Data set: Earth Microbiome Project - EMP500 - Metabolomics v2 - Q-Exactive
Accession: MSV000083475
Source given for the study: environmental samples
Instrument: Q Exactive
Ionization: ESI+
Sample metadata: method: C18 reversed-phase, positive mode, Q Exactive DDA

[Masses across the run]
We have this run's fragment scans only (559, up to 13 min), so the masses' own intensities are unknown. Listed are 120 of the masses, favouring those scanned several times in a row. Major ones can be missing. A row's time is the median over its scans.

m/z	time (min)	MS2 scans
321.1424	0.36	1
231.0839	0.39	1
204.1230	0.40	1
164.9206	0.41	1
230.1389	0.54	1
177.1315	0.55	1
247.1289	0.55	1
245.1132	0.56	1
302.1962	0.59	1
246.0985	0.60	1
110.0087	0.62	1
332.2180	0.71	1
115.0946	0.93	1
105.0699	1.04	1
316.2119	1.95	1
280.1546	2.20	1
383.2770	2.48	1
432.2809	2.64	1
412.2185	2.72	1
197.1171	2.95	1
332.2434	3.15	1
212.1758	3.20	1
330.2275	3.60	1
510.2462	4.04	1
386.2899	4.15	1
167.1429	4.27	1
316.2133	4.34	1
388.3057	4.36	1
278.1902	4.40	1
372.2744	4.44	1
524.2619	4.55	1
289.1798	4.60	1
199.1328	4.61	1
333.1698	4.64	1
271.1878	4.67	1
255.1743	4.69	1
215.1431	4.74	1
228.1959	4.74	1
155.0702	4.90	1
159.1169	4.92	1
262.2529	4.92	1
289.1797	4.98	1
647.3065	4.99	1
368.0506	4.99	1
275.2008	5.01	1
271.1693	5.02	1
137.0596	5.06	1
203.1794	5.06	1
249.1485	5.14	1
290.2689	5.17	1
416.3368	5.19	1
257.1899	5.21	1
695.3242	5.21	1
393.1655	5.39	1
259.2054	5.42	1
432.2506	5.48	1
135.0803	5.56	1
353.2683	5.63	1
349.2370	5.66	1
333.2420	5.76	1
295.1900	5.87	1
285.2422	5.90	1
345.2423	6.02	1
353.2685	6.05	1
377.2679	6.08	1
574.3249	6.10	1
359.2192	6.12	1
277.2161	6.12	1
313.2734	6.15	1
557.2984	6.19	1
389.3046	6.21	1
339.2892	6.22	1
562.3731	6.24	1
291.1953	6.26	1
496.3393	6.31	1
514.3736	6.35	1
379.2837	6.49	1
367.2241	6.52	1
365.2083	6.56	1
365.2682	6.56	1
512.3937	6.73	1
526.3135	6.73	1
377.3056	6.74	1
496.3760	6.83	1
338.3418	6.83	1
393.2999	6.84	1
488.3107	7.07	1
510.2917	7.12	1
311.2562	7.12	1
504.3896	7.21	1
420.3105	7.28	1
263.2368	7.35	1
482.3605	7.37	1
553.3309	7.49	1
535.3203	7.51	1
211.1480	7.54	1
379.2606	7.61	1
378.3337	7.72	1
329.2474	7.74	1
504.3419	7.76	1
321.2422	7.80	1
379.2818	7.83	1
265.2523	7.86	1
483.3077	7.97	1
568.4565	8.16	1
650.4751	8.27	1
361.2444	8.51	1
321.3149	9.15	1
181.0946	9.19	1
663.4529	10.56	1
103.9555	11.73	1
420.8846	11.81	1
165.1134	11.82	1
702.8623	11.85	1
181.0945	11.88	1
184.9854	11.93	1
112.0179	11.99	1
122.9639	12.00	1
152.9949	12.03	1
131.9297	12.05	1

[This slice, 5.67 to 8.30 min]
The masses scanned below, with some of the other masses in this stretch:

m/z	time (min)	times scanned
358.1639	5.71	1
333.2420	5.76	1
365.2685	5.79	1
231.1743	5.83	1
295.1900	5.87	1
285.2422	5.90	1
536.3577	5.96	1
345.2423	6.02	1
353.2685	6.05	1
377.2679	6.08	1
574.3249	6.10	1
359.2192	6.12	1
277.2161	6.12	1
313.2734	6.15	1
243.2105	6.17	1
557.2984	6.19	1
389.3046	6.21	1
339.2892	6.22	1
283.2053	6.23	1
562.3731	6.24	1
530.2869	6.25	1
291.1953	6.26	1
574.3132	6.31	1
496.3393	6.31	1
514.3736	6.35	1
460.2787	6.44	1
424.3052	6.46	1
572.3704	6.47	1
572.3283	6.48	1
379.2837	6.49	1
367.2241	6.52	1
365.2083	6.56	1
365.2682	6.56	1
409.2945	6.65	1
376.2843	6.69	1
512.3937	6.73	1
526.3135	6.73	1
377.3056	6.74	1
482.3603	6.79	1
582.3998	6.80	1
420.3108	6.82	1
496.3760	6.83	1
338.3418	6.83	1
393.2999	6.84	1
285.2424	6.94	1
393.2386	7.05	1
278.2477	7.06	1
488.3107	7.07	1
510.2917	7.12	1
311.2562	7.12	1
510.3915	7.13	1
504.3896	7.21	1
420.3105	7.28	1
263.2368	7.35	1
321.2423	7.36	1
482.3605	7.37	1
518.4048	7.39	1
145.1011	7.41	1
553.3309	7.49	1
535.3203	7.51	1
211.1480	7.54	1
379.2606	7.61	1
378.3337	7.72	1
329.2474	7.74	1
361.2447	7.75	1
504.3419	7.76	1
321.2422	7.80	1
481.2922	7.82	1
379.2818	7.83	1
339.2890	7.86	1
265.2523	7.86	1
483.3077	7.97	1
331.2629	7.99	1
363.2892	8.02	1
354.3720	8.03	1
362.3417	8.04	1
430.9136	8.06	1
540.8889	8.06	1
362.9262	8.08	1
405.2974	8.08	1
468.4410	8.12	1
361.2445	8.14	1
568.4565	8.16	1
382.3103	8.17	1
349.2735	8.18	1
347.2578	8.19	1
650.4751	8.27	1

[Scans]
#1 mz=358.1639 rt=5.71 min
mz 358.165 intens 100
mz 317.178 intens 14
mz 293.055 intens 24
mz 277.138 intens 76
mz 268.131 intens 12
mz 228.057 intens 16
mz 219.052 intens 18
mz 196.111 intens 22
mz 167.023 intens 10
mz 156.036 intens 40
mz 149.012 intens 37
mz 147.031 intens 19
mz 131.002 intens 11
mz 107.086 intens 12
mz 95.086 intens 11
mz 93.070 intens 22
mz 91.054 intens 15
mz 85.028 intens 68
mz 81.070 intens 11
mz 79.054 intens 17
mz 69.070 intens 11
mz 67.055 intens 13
Losses from the precursor: C6H10O5 to 196.111. Fragments with one fitting formula: 95.086 C7H11+, 93.070 C7H9+, 91.054 C7H7+, 85.028 C4H5O2+, 81.070 C6H9+, 79.054 C6H7+, 69.070 C5H9+, 67.055 C5H7+.

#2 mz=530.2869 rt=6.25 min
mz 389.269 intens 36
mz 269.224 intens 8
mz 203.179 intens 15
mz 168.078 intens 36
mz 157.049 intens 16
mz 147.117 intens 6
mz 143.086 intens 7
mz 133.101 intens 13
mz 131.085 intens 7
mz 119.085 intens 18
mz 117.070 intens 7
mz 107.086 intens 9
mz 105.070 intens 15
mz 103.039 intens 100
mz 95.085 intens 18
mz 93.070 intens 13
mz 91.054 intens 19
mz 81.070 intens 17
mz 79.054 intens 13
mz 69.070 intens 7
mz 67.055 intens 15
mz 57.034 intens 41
Ion formula probably C26H45NO8P+.
Peak formulas, by exact mass: 389.269 C24H37O4+ | 203.179 C15H23+ | 168.078 C5H15NO3P+ | 157.049 C7H9O4+ | 147.117 C11H15+ | 143.086 C11H11+ | 133.101 C10H13+ | 131.085 C10H11+ | 119.085 C9H11+ | 117.070 C9H9+ | 107.086 C8H11+ | 105.070 C8H9+ | 103.039 C4H7O3+ | 95.085 C7H11+ | 93.070 C7H9+ | 91.054 C7H7+ | 81.070 C6H9+ | 79.054 C6H7+ | 69.070 C5H9+ | 67.055 C5H7+ | 57.034 C3H5O+

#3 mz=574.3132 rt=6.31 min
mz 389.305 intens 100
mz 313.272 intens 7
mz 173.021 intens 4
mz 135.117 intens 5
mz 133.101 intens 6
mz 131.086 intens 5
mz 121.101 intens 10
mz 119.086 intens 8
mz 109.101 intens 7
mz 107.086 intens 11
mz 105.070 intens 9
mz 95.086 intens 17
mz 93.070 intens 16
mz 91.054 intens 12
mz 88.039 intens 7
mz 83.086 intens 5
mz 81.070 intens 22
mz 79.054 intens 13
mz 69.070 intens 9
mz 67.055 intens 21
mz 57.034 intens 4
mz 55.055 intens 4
Ion formula C28H49NO9P+; adduct and structure open. Class: Glycerophospholipids.
Peak formulas, by exact mass: 389.305 C25H41O3+ | 135.117 C10H15+ | 133.101 C10H13+ | 131.086 C10H11+ | 121.101 C9H13+ | 119.086 C9H11+ | 109.101 C8H13+ | 107.086 C8H11+ | 105.070 C8H9+ | 95.086 C7H11+ | 93.070 C7H9+ | 91.054 C7H7+ | 88.039 C3H6NO2+ | 83.086 C6H11+ | 81.070 C6H9+ | 79.054 C6H7+ | 69.070 C5H9+ | 67.055 C5H7+ | 55.055 C4H7+

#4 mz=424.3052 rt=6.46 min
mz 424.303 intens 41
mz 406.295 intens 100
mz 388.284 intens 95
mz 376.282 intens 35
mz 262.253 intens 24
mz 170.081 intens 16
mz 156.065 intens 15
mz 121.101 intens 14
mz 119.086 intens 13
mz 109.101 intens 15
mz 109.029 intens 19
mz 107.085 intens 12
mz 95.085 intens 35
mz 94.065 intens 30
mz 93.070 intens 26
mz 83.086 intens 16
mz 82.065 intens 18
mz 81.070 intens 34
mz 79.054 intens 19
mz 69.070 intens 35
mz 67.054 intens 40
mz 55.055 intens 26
Ion formula C24H42NO5+; adduct and structure open.
Peak formulas, by exact mass: 424.303 C24H42NO5+ (precursor) | 406.295 C24H40NO4+ | 388.284 C24H38NO3+ | 262.253 C18H32N+ | 170.081 C8H12NO3+ | 156.065 C7H10NO3+ | 121.101 C9H13+ | 119.086 C9H11+ | 109.101 C8H13+ | 109.029 C6H5O2+ | 107.085 C8H11+ | 95.085 C7H11+ | 94.065 C6H8N+ | 93.070 C7H9+ | 83.086 C6H11+ | 82.065 C5H8N+ | 81.070 C6H9+ | 79.054 C6H7+ | 69.070 C5H9+ | 67.054 C5H7+ | 55.055 C4H7+

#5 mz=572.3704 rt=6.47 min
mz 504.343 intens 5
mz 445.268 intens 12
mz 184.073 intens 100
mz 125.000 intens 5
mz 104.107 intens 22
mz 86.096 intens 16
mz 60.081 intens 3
Level 3: LPC 22:4 | C30H54NO7P | [M+H]+. The chain is known only by its carbons and double bonds.
Peak formulas, by exact mass: 184.073 C5H15NO4P+ | 125.000 C2H6O4P+ | 104.107 C5H14NO+ | 86.096 C5H12N+

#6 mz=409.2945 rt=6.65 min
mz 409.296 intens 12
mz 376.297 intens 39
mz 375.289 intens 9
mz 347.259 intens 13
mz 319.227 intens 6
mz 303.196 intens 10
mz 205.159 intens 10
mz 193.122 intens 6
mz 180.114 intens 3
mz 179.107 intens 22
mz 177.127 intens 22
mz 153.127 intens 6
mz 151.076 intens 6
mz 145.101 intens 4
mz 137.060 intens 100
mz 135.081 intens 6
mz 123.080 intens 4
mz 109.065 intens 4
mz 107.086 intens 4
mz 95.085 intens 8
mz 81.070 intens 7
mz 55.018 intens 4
Likely formula C24H40O5 ([M+H]+, ion C24H41O5+).
Peak formulas, by exact mass: 409.296 C24H41O5+ (precursor) | 347.259 C22H35O3+ | 319.227 C20H31O3+ | 205.159 C14H21O+ | 193.122 C12H17O2+ | 179.107 C11H15O2+ | 177.127 C12H17O+ | 153.127 C10H17O+ | 151.076 C9H11O2+ | 137.060 C8H9O2+ | 135.081 C9H11O+ | 123.080 C8H11O+ | 109.065 C7H9O+ | 107.086 C8H11+ | 95.085 C7H11+ | 81.070 C6H9+ | 55.018 C3H3O+

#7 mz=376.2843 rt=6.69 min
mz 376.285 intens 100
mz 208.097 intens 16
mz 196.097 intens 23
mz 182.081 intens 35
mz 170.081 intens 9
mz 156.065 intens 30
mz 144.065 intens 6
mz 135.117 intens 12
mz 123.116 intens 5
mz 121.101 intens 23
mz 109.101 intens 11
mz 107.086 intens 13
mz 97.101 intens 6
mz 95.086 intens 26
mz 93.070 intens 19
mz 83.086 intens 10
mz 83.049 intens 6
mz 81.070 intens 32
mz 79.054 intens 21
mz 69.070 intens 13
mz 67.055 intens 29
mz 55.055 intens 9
Ion formula C23H38NO3+; adduct and structure open.
Peak formulas, by exact mass: 376.285 C23H38NO3+ (precursor) | 208.097 C11H14NO3+ | 196.097 C10H14NO3+ | 182.081 C9H12NO3+ | 170.081 C8H12NO3+ | 156.065 C7H10NO3+ | 144.065 C6H10NO3+ | 135.117 C10H15+ | 123.116 C9H15+ | 121.101 C9H13+ | 109.101 C8H13+ | 107.086 C8H11+ | 97.101 C7H13+ | 95.086 C7H11+ | 93.070 C7H9+ | 83.086 C6H11+ | 83.049 C5H7O+ | 81.070 C6H9+ | 79.054 C6H7+ | 69.070 C5H9+ | 67.055 C5H7+ | 55.055 C4H7+

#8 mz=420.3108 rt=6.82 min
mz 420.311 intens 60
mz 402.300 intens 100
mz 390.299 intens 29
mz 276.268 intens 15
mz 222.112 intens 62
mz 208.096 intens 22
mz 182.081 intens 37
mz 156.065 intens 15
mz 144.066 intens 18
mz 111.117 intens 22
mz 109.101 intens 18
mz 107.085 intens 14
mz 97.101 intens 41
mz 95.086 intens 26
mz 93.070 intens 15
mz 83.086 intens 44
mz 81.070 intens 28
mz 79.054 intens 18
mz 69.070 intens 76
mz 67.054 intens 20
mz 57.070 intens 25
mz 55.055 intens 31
Ion formula C25H42NO4+; adduct and structure open.
Peak formulas, by exact mass: 420.311 C25H42NO4+ (precursor) | 402.300 C25H40NO3+ | 390.299 C24H40NO3+ | 276.268 C19H34N+ | 222.112 C12H16NO3+ | 208.096 C11H14NO3+ | 182.081 C9H12NO3+ | 156.065 C7H10NO3+ | 144.066 C6H10NO3+ | 111.117 C8H15+ | 109.101 C8H13+ | 107.085 C8H11+ | 97.101 C7H13+ | 95.086 C7H11+ | 93.070 C7H9+ | 83.086 C6H11+ | 81.070 C6H9+ | 79.054 C6H7+ | 69.070 C5H9+ | 67.054 C5H7+ | 57.070 C4H9+ | 55.055 C4H7+

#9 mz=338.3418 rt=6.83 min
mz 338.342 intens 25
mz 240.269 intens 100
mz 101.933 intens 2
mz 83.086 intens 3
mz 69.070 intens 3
Ion formula C22H44NO+; adduct and structure open.
Peak formulas, by exact mass: 338.342 C22H44NO+ (precursor) | 240.269 C16H34N+
Chance of each structure: C=C(C)CCCCCCCN(CCCCCC)CC1(CO)CCC1 as [M+H]+ (0.10) | ethyl-dimethyl-(2-methyl-3-oxoheptadec-1-en-4-yl)azanium, C=C(C)C(=O)C(CCCCCCCCCCCCC)[N+](C)(C)CC as [M]+ (0.03) | other (0.87)

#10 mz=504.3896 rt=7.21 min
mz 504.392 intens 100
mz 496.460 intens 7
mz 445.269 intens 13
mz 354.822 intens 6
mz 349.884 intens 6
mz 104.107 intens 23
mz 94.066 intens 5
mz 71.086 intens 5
Fragments with one fitting formula: 104.107 C5H14NO+, 71.086 C5H11+.

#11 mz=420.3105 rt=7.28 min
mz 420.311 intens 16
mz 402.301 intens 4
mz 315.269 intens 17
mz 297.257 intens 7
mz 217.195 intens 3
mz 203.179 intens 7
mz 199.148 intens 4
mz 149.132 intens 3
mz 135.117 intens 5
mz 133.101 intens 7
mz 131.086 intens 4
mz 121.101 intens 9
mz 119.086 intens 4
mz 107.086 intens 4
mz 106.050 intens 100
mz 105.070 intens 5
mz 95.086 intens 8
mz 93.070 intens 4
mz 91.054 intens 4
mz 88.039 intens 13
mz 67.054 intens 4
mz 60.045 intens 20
C25H41NO4, [M+H]+: FA 22:4 amide of serine or an isomer (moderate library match). Compound class: N-acyl amide.
Peak formulas, by exact mass: 420.311 C25H42NO4+ (precursor) | 315.269 C22H35O+ | 297.257 C22H33+ | 217.195 C16H25+ | 203.179 C15H23+ | 199.148 C15H19+ | 149.132 C11H17+ | 135.117 C10H15+ | 133.101 C10H13+ | 131.086 C10H11+ | 121.101 C9H13+ | 119.086 C9H11+ | 107.086 C8H11+ | 106.050 C3H8NO3+ | 105.070 C8H9+ | 95.086 C7H11+ | 93.070 C7H9+ | 91.054 C7H7+ | 88.039 C3H6NO2+

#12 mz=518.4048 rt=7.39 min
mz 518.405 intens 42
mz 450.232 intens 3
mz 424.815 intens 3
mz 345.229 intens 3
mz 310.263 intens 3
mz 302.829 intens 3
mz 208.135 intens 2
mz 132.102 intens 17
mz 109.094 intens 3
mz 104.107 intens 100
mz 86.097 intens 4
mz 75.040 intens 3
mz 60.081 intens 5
Tentatively LDGCC 18:0, CCCCCCCCCCCCCCCCCC(=O)OCC(O)COC(OCC[N+](C)(C)C)C(=O)[O-] or a related isomer (C28H55NO7, [M+H]+).
Peak formulas, by exact mass: 518.405 C28H56NO7+ (precursor) | 132.102 C6H14NO2+ | 104.107 C5H14NO+ | 86.097 C5H12N+ | 60.081 C3H10N+

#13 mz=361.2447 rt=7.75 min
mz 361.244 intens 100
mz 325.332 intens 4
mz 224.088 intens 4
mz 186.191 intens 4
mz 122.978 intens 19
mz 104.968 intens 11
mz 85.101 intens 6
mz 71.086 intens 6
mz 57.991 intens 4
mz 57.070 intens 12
Fragments with one fitting formula: 85.101 C6H13+, 71.086 C5H11+.

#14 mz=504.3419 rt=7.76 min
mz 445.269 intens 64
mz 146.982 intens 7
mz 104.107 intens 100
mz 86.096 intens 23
A weak lead: LPC O-16:0, C24H52NO6P, [M+Na]+.
Peak formulas, by exact mass: 445.269 C21H43NaO6P+ | 146.982 C2H5NaO4P+ | 104.107 C5H14NO+ | 86.096 C5H12N+

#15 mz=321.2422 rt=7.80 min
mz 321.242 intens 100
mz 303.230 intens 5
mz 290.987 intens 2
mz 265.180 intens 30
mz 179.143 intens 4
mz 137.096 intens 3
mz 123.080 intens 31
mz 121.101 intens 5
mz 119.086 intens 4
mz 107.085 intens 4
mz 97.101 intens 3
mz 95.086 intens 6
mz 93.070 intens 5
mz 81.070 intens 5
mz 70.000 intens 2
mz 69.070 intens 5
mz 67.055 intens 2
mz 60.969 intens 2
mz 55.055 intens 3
Ion formula C20H33O3+; adduct and structure open. This scan alone may not settle the call.
Peak formulas, by exact mass: 321.242 C20H33O3+ (precursor) | 265.180 C16H25O3+ | 179.143 C12H19O+ | 137.096 C9H13O+ | 123.080 C8H11O+ | 121.101 C9H13+ | 119.086 C9H11+ | 107.085 C8H11+ | 97.101 C7H13+ | 95.086 C7H11+ | 93.070 C7H9+ | 81.070 C6H9+ | 69.070 C5H9+ | 67.055 C5H7+ | 55.055 C4H7+

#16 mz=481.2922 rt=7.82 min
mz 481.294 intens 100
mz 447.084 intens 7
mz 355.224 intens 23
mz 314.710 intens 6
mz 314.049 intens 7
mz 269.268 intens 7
Ion formula C28H42NaO5+; adduct and structure open. This scan alone may not settle the call.

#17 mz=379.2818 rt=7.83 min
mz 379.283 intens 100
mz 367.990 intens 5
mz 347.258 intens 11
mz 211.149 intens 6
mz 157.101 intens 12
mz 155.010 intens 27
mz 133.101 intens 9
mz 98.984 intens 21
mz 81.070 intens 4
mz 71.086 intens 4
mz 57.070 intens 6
Likely formula C21H40O4 ([M+Na]+, ion C21H40NaO4+). This scan alone may not settle the call.
Peak formulas, by exact mass: 379.283 C21H40NaO4+ (precursor) | 157.101 C12H13+ | 133.101 C10H13+ | 81.070 C6H9+ | 71.086 C5H11+ | 57.070 C4H9+

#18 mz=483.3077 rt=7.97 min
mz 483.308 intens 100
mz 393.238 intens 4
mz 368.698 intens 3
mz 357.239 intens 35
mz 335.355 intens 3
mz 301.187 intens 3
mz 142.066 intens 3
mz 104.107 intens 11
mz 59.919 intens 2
Ion formula probably C28H44NaO5+. This ion alone may not settle the call.

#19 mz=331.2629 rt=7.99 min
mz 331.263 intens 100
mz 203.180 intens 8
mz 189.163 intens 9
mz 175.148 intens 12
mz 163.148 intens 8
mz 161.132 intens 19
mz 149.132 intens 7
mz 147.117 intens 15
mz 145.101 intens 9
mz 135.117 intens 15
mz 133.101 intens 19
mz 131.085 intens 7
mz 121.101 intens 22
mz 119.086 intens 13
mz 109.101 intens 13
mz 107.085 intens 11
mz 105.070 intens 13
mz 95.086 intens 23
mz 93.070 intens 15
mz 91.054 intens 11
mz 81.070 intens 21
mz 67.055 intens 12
A weak lead: FA 22:4;O, C22H36O3, [M+H-H2O]+.
Peak formulas, by exact mass: 331.263 C22H35O2+ (precursor) | 203.180 C15H23+ | 189.163 C14H21+ | 175.148 C13H19+ | 163.148 C12H19+ | 161.132 C12H17+ | 149.132 C11H17+ | 147.117 C11H15+ | 145.101 C11H13+ | 135.117 C10H15+ | 133.101 C10H13+ | 131.085 C10H11+ | 121.101 C9H13+ | 119.086 C9H11+ | 109.101 C8H13+ | 107.085 C8H11+ | 105.070 C8H9+ | 95.086 C7H11+ | 93.070 C7H9+ | 91.054 C7H7+ | 81.070 C6H9+ | 67.055 C5H7+

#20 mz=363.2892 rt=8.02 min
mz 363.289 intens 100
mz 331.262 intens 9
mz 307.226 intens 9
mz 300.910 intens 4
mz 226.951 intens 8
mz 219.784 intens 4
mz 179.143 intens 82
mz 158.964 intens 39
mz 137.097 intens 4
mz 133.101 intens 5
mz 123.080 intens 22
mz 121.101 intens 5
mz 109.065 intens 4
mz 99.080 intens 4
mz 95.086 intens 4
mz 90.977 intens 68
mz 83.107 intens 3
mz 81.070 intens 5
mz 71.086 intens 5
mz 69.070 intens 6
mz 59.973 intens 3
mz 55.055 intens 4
Ion formula C23H39O3+; adduct and structure open. This scan alone may not settle the call.

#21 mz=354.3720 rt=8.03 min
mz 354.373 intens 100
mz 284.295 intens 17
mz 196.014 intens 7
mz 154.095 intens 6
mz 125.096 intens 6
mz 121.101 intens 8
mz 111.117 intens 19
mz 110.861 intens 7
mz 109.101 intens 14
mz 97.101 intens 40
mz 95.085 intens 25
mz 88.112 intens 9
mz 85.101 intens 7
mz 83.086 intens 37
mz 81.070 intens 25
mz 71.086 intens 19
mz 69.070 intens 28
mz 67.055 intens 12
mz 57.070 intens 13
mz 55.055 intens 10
Tentative formulas, best first: C23H48NO+, score 0.52. If right, neutral C23H47NO, [M+H]+. Under C23H48NO+: fragment formulas: 284.295 C18H38NO+, 125.096 C8H13O+, 121.101 C9H13+, 111.117 C8H15+, 109.101 C8H13+, 97.101 C7H13+, 95.085 C7H11+, 88.112 C5H14N+, 85.101 C6H13+, 83.086 C6H11+, 81.070 C6H9+, 71.086 C5H11+, 69.070 C5H9+, 67.055 C5H7+, 57.070 C4H9+, 55.055 C4H7+. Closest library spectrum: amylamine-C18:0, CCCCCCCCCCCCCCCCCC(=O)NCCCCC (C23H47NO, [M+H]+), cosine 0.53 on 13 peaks; too weak to name it.

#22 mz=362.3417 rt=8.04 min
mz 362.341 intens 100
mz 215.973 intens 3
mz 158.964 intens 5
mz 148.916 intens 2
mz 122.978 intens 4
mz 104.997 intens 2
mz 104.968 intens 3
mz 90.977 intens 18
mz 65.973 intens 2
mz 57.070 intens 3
Ion formula probably C24H44NO+. This ion alone may not settle the call.

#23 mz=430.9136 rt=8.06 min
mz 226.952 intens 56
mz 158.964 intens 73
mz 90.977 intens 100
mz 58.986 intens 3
Reads as salt cluster ion.

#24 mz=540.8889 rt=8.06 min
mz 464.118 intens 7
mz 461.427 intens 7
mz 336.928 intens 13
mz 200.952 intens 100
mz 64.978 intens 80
Reads as inorganic or metal-containing ion.

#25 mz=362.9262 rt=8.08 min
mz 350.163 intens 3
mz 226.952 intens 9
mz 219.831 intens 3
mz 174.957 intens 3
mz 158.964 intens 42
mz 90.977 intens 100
Reads as salt cluster ion.

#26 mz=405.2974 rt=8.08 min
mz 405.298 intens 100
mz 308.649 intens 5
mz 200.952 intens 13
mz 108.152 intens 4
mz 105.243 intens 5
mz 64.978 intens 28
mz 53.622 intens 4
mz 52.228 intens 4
Ion formula C23H42NaO4+; adduct and structure open. This ion alone may not settle the call.

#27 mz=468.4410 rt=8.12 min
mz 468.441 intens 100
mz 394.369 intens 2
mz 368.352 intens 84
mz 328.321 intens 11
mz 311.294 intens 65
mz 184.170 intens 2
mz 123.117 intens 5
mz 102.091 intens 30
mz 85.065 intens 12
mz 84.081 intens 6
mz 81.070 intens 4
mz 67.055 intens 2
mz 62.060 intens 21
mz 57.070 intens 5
Likely CCCCCCCCCCCCCCCCCC(=O)OCCN1C(C)(C)CC(O)CC1(C)C or a close isomer (C29H57NO3, [M+H]+). Class: Fatty Acyls.
Peak formulas, by exact mass: 468.441 C29H58NO3+ (precursor) | 368.352 C23H46NO2+ | 328.321 C20H42NO2+ | 311.294 C20H39O2+ | 123.117 C9H15+ | 102.091 C5H12NO+ | 85.065 C5H9O+ | 84.081 C5H10N+ | 81.070 C6H9+ | 62.060 C2H8NO+ | 57.070 C4H9+

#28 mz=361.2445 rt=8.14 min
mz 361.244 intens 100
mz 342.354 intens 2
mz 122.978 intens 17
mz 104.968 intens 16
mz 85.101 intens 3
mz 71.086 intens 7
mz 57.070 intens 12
Fragments with one fitting formula: 85.101 C6H13+, 71.086 C5H11+, 57.070 C4H9+.

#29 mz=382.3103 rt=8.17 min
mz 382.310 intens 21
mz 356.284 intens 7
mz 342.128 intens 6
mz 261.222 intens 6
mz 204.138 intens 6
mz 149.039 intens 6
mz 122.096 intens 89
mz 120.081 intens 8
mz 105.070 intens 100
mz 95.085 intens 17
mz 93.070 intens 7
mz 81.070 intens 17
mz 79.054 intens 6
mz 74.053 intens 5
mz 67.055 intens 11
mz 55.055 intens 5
Likely formula C26H39NO ([M+H]+, ion C26H40NO+). Class: Fatty Acyls.
Peak formulas, by exact mass: 382.310 C26H40NO+ (precursor) | 204.138 C13H18NO+ | 122.096 C8H12N+ | 120.081 C8H10N+ | 105.070 C8H9+ | 95.085 C7H11+ | 93.070 C7H9+ | 81.070 C6H9+ | 79.054 C6H7+ | 67.055 C5H7+ | 55.055 C4H7+

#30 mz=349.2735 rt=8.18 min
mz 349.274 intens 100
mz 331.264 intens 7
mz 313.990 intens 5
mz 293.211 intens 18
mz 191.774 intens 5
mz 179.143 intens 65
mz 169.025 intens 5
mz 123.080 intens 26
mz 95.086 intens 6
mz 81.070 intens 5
Tentatively 12,15-Epoxy-13,14-dimethyleicosa-10,12,14-trienoic acid, CCCCCc1oc(C=CCCCCCCCCC(=O)O)c(C)c1C or a related isomer (C22H36O3, [M+H]+).
Peak formulas, by exact mass: 349.274 C22H37O3+ (precursor) | 331.264 C22H35O2+ | 293.211 C18H29O3+ | 179.143 C12H19O+ | 123.080 C8H11O+ | 95.086 C7H11+ | 81.070 C6H9+
Chance of each structure for C22H36O3 [M+H]+: 12,15-Epoxy-13,14-dimethyleicosa-10,12,14-trienoic acid, CCCCCc1oc(C=CCCCCCCCCC(=O)O)c(C)c1C (0.38) | other (0.62)

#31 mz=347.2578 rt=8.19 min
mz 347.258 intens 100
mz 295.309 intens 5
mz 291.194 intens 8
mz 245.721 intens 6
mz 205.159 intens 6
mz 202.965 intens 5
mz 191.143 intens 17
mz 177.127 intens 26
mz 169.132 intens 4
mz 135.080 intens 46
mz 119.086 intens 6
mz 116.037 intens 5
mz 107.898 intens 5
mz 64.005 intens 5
Ion formula probably C22H35O3+.
Peak formulas, by exact mass: 347.258 C22H35O3+ (precursor) | 205.159 C14H21O+ | 191.143 C13H19O+ | 177.127 C12H17O+ | 135.080 C9H11O+ | 119.086 C9H11+

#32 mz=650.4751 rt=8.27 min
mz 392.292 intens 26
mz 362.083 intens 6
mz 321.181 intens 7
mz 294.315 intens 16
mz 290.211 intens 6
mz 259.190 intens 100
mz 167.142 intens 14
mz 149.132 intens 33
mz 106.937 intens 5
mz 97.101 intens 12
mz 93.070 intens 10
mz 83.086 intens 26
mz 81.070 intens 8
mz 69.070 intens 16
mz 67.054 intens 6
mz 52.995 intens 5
A weak lead: PE O-29:1;O, C34H68NO8P, [M+H]+.
Peak formulas, by exact mass: 392.292 C20H43NO4P+ | 294.315 C20H40N+ | 290.211 C18H28NO2+ | 259.190 C14H27O4+ | 167.142 C11H19O+ | 149.132 C11H17+ | 97.101 C7H13+ | 93.070 C7H9+ | 83.086 C6H11+ | 81.070 C6H9+ | 69.070 C5H9+ | 67.054 C5H7+

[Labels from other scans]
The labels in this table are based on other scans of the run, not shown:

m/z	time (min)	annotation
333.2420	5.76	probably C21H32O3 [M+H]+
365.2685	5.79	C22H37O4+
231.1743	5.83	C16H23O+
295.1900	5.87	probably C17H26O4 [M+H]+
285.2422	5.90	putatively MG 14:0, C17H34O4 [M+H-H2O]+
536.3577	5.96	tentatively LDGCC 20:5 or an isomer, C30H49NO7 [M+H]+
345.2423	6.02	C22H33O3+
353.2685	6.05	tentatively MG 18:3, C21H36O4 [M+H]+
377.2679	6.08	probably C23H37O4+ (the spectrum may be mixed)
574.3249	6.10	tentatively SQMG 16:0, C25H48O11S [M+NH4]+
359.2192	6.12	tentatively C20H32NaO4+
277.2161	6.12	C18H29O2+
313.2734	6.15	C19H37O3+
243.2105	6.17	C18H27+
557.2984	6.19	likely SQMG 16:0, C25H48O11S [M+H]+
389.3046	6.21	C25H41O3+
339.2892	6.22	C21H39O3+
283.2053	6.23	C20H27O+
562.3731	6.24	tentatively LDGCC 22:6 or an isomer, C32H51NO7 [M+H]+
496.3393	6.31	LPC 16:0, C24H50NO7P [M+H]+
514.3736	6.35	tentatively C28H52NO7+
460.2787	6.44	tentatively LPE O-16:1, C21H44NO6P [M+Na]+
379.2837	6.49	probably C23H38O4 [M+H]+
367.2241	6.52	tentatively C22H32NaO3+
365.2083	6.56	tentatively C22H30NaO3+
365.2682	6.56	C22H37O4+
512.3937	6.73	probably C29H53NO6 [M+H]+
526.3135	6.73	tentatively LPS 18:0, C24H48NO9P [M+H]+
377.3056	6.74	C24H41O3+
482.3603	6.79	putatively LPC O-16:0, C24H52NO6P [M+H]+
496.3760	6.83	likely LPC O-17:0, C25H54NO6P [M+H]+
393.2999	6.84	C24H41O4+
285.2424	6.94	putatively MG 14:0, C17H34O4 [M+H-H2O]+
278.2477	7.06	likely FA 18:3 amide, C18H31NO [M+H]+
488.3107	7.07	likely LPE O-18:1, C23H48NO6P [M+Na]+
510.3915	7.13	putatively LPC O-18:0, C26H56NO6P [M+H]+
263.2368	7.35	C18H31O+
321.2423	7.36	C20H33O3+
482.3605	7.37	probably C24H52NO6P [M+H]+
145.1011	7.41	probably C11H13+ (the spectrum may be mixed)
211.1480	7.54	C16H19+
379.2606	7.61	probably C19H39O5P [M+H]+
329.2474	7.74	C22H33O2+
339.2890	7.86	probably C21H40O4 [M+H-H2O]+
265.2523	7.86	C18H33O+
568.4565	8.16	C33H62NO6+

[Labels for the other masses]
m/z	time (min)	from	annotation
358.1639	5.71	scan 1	unlabelled
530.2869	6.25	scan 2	tentatively C26H45NO8P+
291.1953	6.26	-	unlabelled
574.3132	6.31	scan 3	C28H49NO9P+
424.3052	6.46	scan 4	C24H42NO5+
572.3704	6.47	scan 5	LPC 22:4, C30H54NO7P [M+H]+
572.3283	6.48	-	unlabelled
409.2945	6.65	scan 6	probably C24H40O5 [M+H]+
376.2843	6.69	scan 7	C23H38NO3+
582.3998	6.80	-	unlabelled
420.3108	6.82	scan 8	C25H42NO4+
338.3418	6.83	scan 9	C22H44NO+
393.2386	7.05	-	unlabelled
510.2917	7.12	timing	probably [M+2Na-H]+ of the molecule that gives 488.3107 (likely LPE O-18:1)
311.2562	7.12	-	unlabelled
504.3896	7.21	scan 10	unlabelled
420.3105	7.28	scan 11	tentatively FA 22:4 amide of serine or an isomer, C25H41NO4 [M+H]+
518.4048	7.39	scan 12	tentatively LDGCC 18:0 or an isomer, C28H55NO7 [M+H]+
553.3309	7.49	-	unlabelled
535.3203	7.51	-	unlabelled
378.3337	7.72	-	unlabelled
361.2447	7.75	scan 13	unlabelled
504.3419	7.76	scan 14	tentatively LPC O-16:0, C24H52NO6P [M+Na]+
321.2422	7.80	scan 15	probably C20H33O3+
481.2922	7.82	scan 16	probably C28H42NaO5+
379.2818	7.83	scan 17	probably C21H40O4 [M+Na]+
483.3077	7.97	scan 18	tentatively C28H44NaO5+
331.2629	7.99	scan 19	tentatively FA 22:4;O, C22H36O3 [M+H-H2O]+
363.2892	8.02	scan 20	probably C23H39O3+
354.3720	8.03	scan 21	unlabelled
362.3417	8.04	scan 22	tentatively C24H44NO+
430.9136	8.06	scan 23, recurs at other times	probably a salt cluster ion (perhaps background, or a peak's tail)
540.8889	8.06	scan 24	probably an inorganic or metal-containing ion
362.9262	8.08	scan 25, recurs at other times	probably a salt cluster ion (perhaps background, or a peak's tail)
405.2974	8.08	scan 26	probably C23H42NaO4+
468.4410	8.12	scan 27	likely CCCCCCCCCCCCCCCCCC(=O)OCCN1C(C)(C)CC(O)CC1(C)C or an isomer, C29H57NO3 [M+H]+, usually a lab contaminant
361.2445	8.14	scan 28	unlabelled
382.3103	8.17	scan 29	probably C26H39NO [M+H]+
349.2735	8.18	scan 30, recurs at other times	tentatively 12,15-Epoxy-13,14-dimethyleicosa-10,12,14-trienoic acid or an isomer, C22H36O3 [M+H]+ (perhaps background, or a peak's tail)
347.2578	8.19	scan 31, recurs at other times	tentatively C22H35O3+ (perhaps background, or a peak's tail)
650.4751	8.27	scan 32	tentatively PE O-29:1;O, C34H68NO8P [M+H]+

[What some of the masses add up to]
- At 7.07 min, 2 masses probably come from one molecule, likely LPE O-18:1 (C23H48NO6P): 488.3107 [M+Na]+ and 510.2917 [M+2Na-H]+.